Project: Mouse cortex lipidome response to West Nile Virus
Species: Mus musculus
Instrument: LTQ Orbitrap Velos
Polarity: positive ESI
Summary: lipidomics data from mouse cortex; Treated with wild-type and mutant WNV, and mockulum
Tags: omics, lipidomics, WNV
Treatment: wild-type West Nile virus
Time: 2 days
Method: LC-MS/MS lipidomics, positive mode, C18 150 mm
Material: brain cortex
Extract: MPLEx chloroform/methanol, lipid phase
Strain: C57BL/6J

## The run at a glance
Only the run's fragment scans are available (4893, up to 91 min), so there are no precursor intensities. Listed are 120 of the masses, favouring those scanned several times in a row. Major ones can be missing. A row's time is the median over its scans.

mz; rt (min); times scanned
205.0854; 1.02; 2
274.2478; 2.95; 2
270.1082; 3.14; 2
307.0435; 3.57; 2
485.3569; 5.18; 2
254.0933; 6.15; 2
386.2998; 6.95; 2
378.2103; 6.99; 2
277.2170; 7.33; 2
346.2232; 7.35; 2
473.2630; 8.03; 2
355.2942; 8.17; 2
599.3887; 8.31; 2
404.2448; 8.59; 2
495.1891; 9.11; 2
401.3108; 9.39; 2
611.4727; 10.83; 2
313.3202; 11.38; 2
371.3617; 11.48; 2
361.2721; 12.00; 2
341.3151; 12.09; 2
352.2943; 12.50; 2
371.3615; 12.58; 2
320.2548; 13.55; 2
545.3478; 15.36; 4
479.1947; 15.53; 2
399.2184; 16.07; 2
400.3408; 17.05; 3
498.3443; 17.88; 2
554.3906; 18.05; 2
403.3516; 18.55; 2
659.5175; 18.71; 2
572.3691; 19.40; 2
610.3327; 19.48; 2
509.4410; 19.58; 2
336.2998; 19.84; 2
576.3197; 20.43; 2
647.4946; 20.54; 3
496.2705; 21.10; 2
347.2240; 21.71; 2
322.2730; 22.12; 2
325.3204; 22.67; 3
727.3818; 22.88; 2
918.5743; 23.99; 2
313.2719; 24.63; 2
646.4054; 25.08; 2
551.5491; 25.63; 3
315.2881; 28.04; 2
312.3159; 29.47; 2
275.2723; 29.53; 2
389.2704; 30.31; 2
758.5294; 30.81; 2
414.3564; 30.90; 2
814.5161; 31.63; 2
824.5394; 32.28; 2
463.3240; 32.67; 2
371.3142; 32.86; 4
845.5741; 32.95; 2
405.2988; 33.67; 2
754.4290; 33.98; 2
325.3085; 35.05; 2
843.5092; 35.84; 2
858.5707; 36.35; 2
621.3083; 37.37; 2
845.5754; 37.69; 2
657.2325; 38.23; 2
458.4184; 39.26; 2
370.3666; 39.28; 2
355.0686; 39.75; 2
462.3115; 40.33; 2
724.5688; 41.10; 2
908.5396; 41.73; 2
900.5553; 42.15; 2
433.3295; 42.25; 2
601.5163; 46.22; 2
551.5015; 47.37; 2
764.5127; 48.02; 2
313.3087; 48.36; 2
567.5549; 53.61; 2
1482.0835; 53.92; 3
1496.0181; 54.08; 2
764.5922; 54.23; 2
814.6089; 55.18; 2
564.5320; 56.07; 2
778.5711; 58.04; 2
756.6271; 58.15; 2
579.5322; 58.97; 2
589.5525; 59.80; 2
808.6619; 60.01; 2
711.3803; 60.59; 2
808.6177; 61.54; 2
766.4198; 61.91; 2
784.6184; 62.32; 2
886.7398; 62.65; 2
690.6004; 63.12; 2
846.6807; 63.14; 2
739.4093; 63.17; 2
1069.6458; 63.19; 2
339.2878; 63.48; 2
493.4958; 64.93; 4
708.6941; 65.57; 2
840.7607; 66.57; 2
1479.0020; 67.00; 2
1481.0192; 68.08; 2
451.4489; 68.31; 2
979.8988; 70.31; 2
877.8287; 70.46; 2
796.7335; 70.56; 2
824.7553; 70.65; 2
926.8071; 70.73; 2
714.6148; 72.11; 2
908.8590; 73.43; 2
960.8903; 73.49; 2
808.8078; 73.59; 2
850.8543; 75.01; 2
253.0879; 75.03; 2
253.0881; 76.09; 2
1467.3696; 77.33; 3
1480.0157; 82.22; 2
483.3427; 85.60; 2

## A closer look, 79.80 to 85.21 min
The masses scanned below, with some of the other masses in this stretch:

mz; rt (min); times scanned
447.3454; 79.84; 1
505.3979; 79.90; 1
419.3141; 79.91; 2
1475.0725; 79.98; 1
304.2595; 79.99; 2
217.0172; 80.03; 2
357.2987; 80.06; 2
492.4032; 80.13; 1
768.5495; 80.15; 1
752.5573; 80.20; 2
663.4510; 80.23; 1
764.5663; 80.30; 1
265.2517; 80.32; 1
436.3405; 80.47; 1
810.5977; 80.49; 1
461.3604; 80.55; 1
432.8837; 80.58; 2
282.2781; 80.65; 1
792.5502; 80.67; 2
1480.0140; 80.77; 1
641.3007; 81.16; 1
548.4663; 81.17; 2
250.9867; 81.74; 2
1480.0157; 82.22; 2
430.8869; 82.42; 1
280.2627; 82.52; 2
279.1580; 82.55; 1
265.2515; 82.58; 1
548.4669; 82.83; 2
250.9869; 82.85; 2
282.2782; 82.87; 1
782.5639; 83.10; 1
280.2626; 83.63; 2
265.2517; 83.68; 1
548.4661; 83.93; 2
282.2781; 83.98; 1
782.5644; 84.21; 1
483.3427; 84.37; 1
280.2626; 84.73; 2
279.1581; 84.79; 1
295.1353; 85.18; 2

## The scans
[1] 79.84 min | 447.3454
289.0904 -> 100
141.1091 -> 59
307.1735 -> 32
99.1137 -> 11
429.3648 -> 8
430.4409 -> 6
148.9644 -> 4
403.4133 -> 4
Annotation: Ion formula probably C28H47O4+. A better scan would help confirm this. Much of the strong signal is not assigned to this ion.

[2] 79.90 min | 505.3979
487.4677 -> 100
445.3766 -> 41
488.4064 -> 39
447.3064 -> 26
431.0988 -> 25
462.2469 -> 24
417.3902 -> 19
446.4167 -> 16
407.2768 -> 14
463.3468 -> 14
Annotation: Ion formula probably C30H53N2O4+. A better scan would help confirm this.

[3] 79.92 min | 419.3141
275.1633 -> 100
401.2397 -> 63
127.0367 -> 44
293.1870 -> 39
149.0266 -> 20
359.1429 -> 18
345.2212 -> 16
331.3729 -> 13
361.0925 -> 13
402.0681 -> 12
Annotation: The ion is C26H43O4+. Much of the strong signal is not assigned to this ion.

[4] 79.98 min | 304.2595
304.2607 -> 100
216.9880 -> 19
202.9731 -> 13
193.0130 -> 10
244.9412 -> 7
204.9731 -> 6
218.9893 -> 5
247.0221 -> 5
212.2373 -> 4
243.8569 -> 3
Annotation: The ion is C18H35NNaO+. Another ion of the same compound would help confirm this.

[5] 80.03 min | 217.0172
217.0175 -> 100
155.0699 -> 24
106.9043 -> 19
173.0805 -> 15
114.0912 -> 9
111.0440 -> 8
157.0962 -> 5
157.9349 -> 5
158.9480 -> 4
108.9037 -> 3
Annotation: Fragments with one fitting formula: 111.0440 C6H7O2+.

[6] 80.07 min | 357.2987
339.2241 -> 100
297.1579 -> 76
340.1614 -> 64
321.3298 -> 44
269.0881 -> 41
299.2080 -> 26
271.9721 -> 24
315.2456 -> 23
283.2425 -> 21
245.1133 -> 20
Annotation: Ion formula probably C21H41O4+.

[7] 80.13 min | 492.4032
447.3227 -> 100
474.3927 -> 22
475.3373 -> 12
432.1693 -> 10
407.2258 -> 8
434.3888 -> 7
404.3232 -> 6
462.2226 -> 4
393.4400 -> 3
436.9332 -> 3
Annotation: Ion formula probably C30H54NO4+. Much of the strong signal is not assigned to this ion.

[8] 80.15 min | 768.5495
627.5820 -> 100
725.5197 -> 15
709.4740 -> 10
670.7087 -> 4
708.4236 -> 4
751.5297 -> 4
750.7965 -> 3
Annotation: Ion formula probably C43H79NO8P+. A better scan would help confirm this.

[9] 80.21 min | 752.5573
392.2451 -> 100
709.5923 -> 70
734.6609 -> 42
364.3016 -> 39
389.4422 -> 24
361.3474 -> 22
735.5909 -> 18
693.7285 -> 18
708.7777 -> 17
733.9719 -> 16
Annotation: A weak lead: PE 38:3, C43H80NO8P, [M+H-H2O]+.

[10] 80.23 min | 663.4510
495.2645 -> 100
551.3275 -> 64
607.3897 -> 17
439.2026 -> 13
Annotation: Likely Tris(2,4-di-tert-butylphenyl)phosphate, CC(C)(C)c1ccc(OP(=O)(Oc2ccc(C(C)(C)C)cc2C(C)(C)C)Oc2ccc(C(C)(C)C)cc2C(C)(C)C)c(C(C)(C)C)c1 (C42H63O4P, [M+H]+). Likely class: Organic phosphoric acids and derivatives.
Annotated peaks:
- 439.2026: C26H32O4P+
- 495.2645: C30H40O4P+
- 551.3275: C34H48O4P+
- 607.3897: C38H56O4P+ loss of C4H8
Chance of each structure for C42H63O4P [M+H]+:
- Tris(2,4-di-tert-butylphenyl)phosphate, CC(C)(C)c1ccc(OP(=O)(Oc2ccc(C(C)(C)C)cc2C(C)(C)C)Oc2ccc(C(C)(C)C)cc2C(C)(C)C)c(C(C)(C)C)c1, p=80%
- tris(3,5-ditert-butylphenyl) phosphate, CC(C)(C)c1cc(OP(=O)(Oc2cc(C(C)(C)C)cc(C(C)(C)C)c2)Oc2cc(C(C)(C)C)cc(C(C)(C)C)c2)cc(C(C)(C)C)c1, p=4%
- something else, p=16%

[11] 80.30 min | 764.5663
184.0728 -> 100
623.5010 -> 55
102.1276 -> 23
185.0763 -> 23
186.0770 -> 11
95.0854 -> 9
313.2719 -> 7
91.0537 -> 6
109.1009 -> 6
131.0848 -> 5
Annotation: Fragments with one fitting formula: 109.1009 C8H13+, 102.1276 C6H16N+, 95.0854 C7H11+, 91.0537 C7H7+.

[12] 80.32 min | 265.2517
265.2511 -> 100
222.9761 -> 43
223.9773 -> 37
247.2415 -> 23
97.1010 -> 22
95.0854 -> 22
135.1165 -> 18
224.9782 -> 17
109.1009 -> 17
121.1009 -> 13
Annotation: The ion is C18H33O+. Likely class: Fatty Acyls.
Annotated peaks:
- 95.0854: C7H11+
- 97.1010: C7H13+
- 109.1009: C8H13+
- 121.1009: C9H13+
- 135.1165: C10H15+
- 247.2415: C18H31+ loss of H2O
- 265.2511: C18H33O+ precursor

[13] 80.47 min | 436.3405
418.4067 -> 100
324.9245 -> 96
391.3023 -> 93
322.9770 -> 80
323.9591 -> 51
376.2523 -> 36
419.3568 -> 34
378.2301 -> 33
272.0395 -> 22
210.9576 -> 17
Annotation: Ion formula probably C26H46NO4+. Much of the strong signal is not assigned to this ion.

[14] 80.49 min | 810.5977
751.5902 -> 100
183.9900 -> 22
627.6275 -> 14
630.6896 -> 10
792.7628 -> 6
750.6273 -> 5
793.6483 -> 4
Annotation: Ion formula probably C46H85NO8P+. A better scan would help confirm this.

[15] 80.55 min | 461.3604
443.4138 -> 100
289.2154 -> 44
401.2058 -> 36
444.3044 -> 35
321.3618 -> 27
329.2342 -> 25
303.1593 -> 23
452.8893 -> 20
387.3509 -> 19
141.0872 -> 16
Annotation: Ion formula probably C29H49O4+. A better scan would help confirm this.

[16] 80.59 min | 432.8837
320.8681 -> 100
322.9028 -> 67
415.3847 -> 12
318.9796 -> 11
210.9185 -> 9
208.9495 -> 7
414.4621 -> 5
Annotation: Likely inorganic or metal-containing ion. A better scan would help confirm this.

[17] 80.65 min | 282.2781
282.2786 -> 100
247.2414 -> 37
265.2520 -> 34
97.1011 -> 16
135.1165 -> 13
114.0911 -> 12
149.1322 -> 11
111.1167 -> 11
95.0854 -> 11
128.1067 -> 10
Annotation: A weak lead: FA 18:1 amide, C18H35NO, [M+H]+.
Annotated peaks:
- 95.0854: C7H11+
- 97.1011: C7H13+
- 111.1167: C8H15+
- 114.0911: C6H12NO+
- 128.1067: C7H14NO+
- 135.1165: C10H15+
- 149.1322: C11H17+
- 247.2414: C18H31+ loss of H2O + NH3
- 265.2520: C18H33O+ loss of NH3
- 282.2786: C18H36NO+ precursor

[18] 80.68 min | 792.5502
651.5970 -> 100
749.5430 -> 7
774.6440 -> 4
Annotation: The ion is C45H79NO8P+. A better scan would help confirm this.

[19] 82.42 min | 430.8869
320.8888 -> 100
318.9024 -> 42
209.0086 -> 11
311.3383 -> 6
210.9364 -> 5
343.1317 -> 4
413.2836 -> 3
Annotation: Likely inorganic or metal-containing ion. A better scan would help confirm this.

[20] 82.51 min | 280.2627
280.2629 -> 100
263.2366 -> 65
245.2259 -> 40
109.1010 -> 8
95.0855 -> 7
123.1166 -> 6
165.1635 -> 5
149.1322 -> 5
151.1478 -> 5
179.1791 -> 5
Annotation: The ion is C18H34NO+. Likely class: Fatty Acyls.
Annotated peaks:
- 95.0855: C7H11+
- 109.1010: C8H13+
- 123.1166: C9H15+
- 149.1322: C11H17+
- 151.1478: C11H19+
- 165.1635: C12H21+
- 179.1791: C13H23+
- 245.2259: C18H29+ loss of H2O + NH3
- 263.2366: C18H31O+ loss of NH3
- 280.2629: C18H34NO+ precursor

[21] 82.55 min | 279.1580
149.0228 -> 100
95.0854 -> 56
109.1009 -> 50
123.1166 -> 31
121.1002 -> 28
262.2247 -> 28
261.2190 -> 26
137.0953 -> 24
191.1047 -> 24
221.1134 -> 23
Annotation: C16H23O4+; most likely C16H22O4 as [M+H]+. No structure assigned. Likely class: Benzene and substituted derivatives.
Annotated peaks:
- 95.0854: C7H11+
- 109.1009: C8H13+
- 121.1002: C9H13+
- 123.1166: C9H15+
- 137.0953: C9H13O+
- 149.0228: C8H5O3+

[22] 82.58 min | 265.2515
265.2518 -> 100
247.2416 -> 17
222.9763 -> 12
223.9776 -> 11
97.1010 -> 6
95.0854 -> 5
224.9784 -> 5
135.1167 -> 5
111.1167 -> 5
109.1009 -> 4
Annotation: The ion is C18H33O+. Likely class: Fatty Acyls.
Annotated peaks:
- 95.0854: C7H11+
- 97.1010: C7H13+
- 109.1009: C8H13+
- 111.1167: C8H15+
- 135.1167: C10H15+
- 247.2416: C18H31+ loss of H2O
- 265.2518: C18H33O+ precursor

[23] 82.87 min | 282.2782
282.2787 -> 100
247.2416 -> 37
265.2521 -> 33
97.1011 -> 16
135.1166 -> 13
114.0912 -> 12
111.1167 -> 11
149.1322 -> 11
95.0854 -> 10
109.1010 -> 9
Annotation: The ion is C18H36NO+. Likely class: Fatty Acyls.
Annotated peaks:
- 95.0854: C7H11+
- 97.1011: C7H13+
- 109.1010: C8H13+
- 111.1167: C8H15+
- 114.0912: C6H12NO+
- 135.1166: C10H15+
- 149.1322: C11H17+
- 247.2416: C18H31+ loss of H2O + NH3
- 265.2521: C18H33O+ loss of NH3
- 282.2787: C18H36NO+ precursor

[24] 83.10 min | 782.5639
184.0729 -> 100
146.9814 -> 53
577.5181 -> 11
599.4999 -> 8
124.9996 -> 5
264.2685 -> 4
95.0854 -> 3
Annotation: The ion is C42H82NNaO8P+. Likely class: Glycerophospholipids.
Annotated peaks:
- 146.9814: C2H5NaO4P+
- 264.2685: C18H34N+

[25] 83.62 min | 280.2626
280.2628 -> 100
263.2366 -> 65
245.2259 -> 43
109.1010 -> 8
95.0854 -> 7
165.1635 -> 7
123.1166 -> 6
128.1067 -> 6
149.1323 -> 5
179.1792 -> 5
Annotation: The ion is C18H34NO+. Likely class: Fatty Acyls.
Annotated peaks:
- 95.0854: C7H11+
- 109.1010: C8H13+
- 123.1166: C9H15+
- 128.1067: C7H14NO+
- 149.1323: C11H17+
- 165.1635: C12H21+
- 179.1792: C13H23+
- 245.2259: C18H29+ loss of H2O + NH3
- 263.2366: C18H31O+ loss of NH3
- 280.2628: C18H34NO+ precursor

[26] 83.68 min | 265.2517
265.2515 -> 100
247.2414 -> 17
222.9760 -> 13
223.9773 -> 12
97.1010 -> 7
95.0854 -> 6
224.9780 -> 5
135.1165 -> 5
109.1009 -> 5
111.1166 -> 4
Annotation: The ion is C18H33O+. Likely class: Fatty Acyls.
Annotated peaks:
- 95.0854: C7H11+
- 97.1010: C7H13+
- 109.1009: C8H13+
- 111.1166: C8H15+
- 135.1165: C10H15+
- 247.2414: C18H31+ loss of H2O
- 265.2515: C18H33O+ precursor

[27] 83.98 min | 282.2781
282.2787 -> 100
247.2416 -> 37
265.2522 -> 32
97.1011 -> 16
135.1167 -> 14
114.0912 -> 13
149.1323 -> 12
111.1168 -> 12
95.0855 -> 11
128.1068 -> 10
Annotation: The ion is C18H36NO+. Likely class: Fatty Acyls.
Annotated peaks:
- 95.0855: C7H11+
- 97.1011: C7H13+
- 111.1168: C8H15+
- 114.0912: C6H12NO+
- 128.1068: C7H14NO+
- 135.1167: C10H15+
- 149.1323: C11H17+
- 247.2416: C18H31+ loss of H2O + NH3
- 265.2522: C18H33O+ loss of NH3
- 282.2787: C18H36NO+ precursor

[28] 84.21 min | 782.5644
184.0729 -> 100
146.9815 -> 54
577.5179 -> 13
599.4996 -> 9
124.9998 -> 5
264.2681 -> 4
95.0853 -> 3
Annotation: The ion is C42H82NNaO8P+. Likely class: Glycerophospholipids.
Annotated peaks:
- 146.9815: C2H5NaO4P+
- 264.2681: C18H34N+

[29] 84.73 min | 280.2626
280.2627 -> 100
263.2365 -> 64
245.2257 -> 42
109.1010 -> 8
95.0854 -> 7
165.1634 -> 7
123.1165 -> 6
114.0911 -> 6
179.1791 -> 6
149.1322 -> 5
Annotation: The ion is C18H34NO+. Likely class: Fatty Acyls.
Annotated peaks:
- 95.0854: C7H11+
- 109.1010: C8H13+
- 114.0911: C6H12NO+
- 123.1165: C9H15+
- 149.1322: C11H17+
- 165.1634: C12H21+
- 179.1791: C13H23+
- 245.2257: C18H29+ loss of H2O + NH3
- 263.2365: C18H31O+ loss of NH3
- 280.2627: C18H34NO+ precursor

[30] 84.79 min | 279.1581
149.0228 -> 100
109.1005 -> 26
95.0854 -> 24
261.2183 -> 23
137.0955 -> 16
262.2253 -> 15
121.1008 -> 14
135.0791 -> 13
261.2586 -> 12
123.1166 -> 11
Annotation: C16H23O4+; most likely C16H22O4 as [M+H]+. No structure assigned. Likely class: Benzene and substituted derivatives.
Annotated peaks:
- 95.0854: C7H11+
- 109.1005: C8H13+
- 121.1008: C9H13+
- 123.1166: C9H15+
- 137.0955: C9H13O+
- 149.0228: C8H5O3+

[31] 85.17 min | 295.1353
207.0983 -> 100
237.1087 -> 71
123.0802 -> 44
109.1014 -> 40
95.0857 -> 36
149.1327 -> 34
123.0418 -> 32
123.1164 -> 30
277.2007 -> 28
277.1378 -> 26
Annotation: Fragments with one fitting formula: 149.1327 C11H17+, 123.1164 C9H15+, 123.0802 C8H11O+, 109.1014 C8H13+, 95.0857 C7H11+.

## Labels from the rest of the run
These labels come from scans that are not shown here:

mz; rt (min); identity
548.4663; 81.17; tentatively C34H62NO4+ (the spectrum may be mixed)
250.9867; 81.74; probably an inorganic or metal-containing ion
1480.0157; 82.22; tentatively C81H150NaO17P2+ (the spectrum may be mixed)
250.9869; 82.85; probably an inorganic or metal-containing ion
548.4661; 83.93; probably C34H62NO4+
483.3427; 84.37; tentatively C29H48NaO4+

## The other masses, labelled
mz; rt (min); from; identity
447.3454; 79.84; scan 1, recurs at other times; tentatively C28H47O4+ (the spectrum may be mixed) (perhaps background, or a peak's tail)
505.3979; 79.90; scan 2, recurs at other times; tentatively C30H53N2O4+ (perhaps background, or a peak's tail)
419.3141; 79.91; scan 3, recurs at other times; probably C26H43O4+ (the spectrum may be mixed) (perhaps background, or a peak's tail)
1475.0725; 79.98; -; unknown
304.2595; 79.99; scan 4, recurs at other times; probably C18H35NNaO+ (perhaps background, or a peak's tail)
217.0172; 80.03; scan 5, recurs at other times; unknown (perhaps background, or a peak's tail)
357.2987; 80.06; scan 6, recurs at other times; tentatively C21H41O4+ (perhaps background, or a peak's tail)
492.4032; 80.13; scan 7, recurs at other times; tentatively C30H54NO4+ (the spectrum may be mixed) (perhaps background, or a peak's tail)
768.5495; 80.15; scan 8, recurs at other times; tentatively C43H79NO8P+ (perhaps background, or a peak's tail)
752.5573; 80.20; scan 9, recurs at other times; tentatively PE 38:3, C43H80NO8P [M+H-H2O]+ (perhaps background, or a peak's tail)
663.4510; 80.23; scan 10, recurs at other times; likely Tris(2,4-di-tert-butylphenyl)phosphate, C42H63O4P [M+H]+, usually a lab contaminant (perhaps background, or a peak's tail)
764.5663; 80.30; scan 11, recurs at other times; unknown (perhaps background, or a peak's tail)
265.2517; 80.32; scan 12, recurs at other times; C18H33O+ (perhaps background, or a peak's tail)
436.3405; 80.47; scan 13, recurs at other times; tentatively C26H46NO4+ (the spectrum may be mixed) (perhaps background, or a peak's tail)
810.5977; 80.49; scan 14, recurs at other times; tentatively C46H85NO8P+ (perhaps background, or a peak's tail)
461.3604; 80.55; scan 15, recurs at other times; tentatively C29H49O4+ (perhaps background, or a peak's tail)
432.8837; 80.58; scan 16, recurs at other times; probably an inorganic or metal-containing ion (perhaps background, or a peak's tail)
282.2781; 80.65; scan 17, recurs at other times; tentatively FA 18:1 amide, C18H35NO [M+H]+, usually a lab contaminant (perhaps background, or a peak's tail)
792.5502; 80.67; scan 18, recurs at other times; probably C45H79NO8P+ (perhaps background, or a peak's tail)
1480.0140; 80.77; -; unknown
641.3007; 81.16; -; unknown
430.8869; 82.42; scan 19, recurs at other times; probably an inorganic or metal-containing ion (perhaps background, or a peak's tail)
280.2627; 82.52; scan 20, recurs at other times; C18H34NO+ (perhaps background, or a peak's tail)
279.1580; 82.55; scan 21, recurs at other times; probably C16H22O4 [M+H]+ (perhaps background, or a peak's tail)
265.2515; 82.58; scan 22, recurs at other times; C18H33O+ (perhaps background, or a peak's tail)
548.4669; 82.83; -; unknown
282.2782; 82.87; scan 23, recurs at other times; C18H36NO+ (perhaps background, or a peak's tail)
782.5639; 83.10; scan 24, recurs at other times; C42H82NNaO8P+ (perhaps background, or a peak's tail)
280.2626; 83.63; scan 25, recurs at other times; C18H34NO+ (perhaps background, or a peak's tail)
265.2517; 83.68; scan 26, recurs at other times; C18H33O+ (perhaps background, or a peak's tail)
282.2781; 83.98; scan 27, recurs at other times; C18H36NO+ (perhaps background, or a peak's tail)
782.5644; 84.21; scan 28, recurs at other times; C42H82NNaO8P+ (perhaps background, or a peak's tail)
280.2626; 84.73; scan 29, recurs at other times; C18H34NO+ (perhaps background, or a peak's tail)
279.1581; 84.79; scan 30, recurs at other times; probably C16H22O4 [M+H]+ (perhaps background, or a peak's tail)
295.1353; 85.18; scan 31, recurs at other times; unknown (perhaps background, or a peak's tail)